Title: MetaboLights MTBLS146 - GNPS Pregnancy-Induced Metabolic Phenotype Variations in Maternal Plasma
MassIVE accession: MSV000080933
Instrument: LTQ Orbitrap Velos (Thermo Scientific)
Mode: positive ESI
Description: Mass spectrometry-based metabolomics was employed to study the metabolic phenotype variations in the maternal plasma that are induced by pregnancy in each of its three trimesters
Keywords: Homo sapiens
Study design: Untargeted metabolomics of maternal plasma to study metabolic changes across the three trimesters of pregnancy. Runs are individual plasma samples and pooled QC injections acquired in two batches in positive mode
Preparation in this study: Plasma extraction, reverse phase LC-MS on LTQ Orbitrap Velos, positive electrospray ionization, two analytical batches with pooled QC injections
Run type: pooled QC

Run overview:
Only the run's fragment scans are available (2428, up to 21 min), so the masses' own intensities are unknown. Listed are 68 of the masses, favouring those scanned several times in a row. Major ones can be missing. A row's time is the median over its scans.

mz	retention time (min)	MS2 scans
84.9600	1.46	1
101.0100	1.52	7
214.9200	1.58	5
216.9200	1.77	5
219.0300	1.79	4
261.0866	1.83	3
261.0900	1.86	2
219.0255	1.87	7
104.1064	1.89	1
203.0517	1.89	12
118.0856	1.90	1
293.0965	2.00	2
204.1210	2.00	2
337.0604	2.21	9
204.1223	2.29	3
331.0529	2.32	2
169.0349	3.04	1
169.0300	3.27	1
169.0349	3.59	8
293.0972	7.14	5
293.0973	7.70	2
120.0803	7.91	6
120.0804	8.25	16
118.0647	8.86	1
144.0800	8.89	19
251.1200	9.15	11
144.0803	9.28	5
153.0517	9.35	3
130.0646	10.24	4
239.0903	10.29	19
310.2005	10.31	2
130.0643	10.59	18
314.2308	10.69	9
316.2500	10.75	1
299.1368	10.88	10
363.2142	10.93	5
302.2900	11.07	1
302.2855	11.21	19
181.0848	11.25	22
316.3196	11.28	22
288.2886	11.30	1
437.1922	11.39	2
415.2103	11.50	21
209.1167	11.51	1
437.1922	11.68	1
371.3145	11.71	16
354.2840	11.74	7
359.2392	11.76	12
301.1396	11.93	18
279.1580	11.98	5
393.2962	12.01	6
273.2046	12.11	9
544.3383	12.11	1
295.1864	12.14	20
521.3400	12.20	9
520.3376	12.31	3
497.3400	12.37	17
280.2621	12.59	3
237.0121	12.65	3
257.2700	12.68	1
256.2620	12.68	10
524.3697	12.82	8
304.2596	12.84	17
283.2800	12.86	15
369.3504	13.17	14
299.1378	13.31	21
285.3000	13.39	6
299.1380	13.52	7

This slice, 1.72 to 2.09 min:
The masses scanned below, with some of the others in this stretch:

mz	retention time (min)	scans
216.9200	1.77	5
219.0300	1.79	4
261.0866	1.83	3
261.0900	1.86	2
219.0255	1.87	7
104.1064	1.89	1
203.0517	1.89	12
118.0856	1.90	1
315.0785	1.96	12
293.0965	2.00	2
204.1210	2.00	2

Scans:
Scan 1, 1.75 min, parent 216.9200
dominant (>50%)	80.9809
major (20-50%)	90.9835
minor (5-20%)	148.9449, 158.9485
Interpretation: Reads as inorganic or metal-containing ion. Estimated probability 0.80.

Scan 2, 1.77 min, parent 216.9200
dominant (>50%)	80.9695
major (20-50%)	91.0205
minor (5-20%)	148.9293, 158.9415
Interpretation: Reads as inorganic or metal-containing ion. Estimated probability 0.80.

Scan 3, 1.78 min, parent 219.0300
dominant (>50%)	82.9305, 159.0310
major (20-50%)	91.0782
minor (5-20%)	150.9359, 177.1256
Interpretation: Reads as inorganic or metal-containing ion. A better scan would help confirm this. Estimated probability 0.78.

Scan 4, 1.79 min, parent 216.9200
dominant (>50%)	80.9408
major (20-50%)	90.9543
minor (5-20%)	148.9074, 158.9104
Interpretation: Reads as inorganic or metal-containing ion. Estimated probability 0.65.

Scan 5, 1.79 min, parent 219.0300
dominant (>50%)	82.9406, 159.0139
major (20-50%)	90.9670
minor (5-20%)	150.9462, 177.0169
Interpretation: Reads as inorganic or metal-containing ion. A better scan would help confirm this. Estimated probability 0.78.

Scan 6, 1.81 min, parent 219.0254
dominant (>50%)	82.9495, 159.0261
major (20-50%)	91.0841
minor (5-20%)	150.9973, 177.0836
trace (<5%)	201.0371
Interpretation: Reads as inorganic or metal-containing ion. A better scan would help confirm this. Estimated probability 0.78.

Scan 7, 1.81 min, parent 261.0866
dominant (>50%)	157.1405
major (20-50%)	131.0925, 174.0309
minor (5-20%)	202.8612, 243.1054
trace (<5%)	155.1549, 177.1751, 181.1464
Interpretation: Composition C8H18N2NaO4S+; not identified further. A better scan would help confirm this. Some main peaks are unassigned, so the spectrum may be mixed.

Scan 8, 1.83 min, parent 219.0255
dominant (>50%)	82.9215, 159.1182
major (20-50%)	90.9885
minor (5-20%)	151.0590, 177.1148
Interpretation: Reads as inorganic or metal-containing ion. A better scan would help confirm this. Estimated probability 0.77.

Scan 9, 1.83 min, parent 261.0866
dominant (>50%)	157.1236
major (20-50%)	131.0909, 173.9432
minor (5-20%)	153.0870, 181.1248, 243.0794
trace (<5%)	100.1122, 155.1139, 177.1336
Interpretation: Composition C8H18N2NaO4S+; not identified further. A better scan would help confirm this. Some main peaks are unassigned, so the spectrum may be mixed.

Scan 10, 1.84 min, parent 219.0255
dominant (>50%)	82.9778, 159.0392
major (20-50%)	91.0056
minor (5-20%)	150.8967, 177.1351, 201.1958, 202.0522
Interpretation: Reads as inorganic or metal-containing ion. A better scan would help confirm this. Estimated probability 0.76.

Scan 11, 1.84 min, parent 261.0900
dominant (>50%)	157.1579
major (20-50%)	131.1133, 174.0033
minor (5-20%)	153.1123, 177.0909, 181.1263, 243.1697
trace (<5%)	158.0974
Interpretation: Composition C8H18N2NaO4S+; not identified further. A better scan would help confirm this. Some main peaks are unassigned, so the spectrum may be mixed.

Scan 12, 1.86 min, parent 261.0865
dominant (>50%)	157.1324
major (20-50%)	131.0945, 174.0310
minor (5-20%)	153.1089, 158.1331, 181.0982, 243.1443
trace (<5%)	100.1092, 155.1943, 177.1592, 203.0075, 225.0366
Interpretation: Likely 4-(2-Hydroxyethyl)-1-piperazineethanesulfonic acid, O=S(=O)(O)CCN1CCN(CCO)CC1 (C8H18N2O4S, [M+Na]+). Estimated probability 0.88. Class: Diazinanes. A better scan would help confirm this.
Chance of each structure for C8H18N2O4S [M+Na]+: 4-(2-Hydroxyethyl)-1-piperazineethanesulfonic acid, O=S(=O)(O)CCN1CCN(CCO)CC1, p=0.88 | something else, p=0.12

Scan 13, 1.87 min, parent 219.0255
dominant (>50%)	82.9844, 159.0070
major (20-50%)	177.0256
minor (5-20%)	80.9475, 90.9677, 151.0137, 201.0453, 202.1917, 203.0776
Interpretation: Reads as inorganic or metal-containing ion. A better scan would help confirm this. Estimated probability 0.78.

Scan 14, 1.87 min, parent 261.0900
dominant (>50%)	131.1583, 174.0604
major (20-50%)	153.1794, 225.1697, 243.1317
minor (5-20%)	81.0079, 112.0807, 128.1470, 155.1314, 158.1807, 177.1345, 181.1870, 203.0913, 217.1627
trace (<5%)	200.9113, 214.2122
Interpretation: Ion formula probably C8H18N2NaO4S+. A better scan would help confirm this. Some main peaks are unassigned, so the spectrum may be mixed.

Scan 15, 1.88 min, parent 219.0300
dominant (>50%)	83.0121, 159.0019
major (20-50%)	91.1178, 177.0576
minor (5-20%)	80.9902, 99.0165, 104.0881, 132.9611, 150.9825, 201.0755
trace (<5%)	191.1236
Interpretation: Reads as inorganic or metal-containing ion. A better scan would help confirm this. Estimated probability 0.78.

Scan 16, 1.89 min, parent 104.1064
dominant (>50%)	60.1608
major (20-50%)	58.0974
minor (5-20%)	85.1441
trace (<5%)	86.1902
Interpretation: Composition C5H14NO+; not identified further. A better scan would help confirm this. Some main peaks are unassigned, so the spectrum may be mixed.

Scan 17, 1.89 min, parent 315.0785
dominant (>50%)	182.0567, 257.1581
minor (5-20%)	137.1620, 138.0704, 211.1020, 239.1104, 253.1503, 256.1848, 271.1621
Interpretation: Ion formula probably C10H16N2NaO8+. A better scan would help confirm this. Some main peaks are unassigned, so the spectrum may be mixed.

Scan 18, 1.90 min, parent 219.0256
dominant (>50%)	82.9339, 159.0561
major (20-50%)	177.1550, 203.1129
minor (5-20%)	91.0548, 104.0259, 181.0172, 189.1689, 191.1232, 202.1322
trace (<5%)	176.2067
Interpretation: Reads as inorganic or metal-containing ion. A better scan would help confirm this. Estimated probability 0.78.

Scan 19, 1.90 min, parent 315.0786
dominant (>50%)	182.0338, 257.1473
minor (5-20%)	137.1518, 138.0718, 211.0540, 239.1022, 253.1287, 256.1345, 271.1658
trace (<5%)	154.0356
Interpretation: Ion formula probably C10H16N2NaO8+. A better scan would help confirm this. Some main peaks are unassigned, so the spectrum may be mixed.

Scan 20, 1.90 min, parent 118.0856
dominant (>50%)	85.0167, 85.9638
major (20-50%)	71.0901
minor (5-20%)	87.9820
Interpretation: Ion formula probably C5H12NO2+. A better scan would help confirm this. Some main peaks are unassigned, so the spectrum may be mixed.

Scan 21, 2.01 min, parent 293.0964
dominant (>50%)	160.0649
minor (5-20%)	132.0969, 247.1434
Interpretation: Ion formula probably C10H17N2O8+. A better scan would help confirm this. Some main peaks are unassigned, so the spectrum may be mixed.

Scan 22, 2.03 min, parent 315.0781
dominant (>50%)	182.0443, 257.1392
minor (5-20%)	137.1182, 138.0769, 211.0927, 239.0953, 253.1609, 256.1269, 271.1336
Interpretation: Ion formula probably C10H16N2NaO8+. A better scan would help confirm this. Some main peaks are unassigned, so the spectrum may be mixed.

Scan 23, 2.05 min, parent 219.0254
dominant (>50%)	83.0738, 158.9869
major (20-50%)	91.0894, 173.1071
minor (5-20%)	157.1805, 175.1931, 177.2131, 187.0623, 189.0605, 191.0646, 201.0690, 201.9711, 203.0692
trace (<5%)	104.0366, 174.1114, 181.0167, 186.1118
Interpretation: Reads as inorganic or metal-containing ion. A better scan would help confirm this. Estimated probability 0.78.

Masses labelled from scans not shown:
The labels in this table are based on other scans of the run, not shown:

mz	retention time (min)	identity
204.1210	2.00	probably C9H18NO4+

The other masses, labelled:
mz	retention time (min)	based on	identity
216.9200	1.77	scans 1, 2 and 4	probably an inorganic or metal-containing ion
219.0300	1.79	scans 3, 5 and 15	probably an inorganic or metal-containing ion
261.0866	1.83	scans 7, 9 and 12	likely 4-(2-Hydroxyethyl)-1-piperazineethanesulfonic acid, C8H18N2O4S [M+Na]+, usually a lab contaminant
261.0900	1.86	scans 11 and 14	probably C8H18N2NaO4S+ (the spectrum may be mixed)
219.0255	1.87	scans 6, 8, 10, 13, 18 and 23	probably an inorganic or metal-containing ion
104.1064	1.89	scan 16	probably C5H14NO+ (the spectrum may be mixed)
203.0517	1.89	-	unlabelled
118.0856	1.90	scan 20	tentatively C5H12NO2+ (the spectrum may be mixed)
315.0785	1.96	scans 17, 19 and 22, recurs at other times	tentatively C10H16N2NaO8+ (the spectrum may be mixed) (perhaps background, or a peak's tail)
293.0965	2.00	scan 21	tentatively C10H17N2O8+ (the spectrum may be mixed)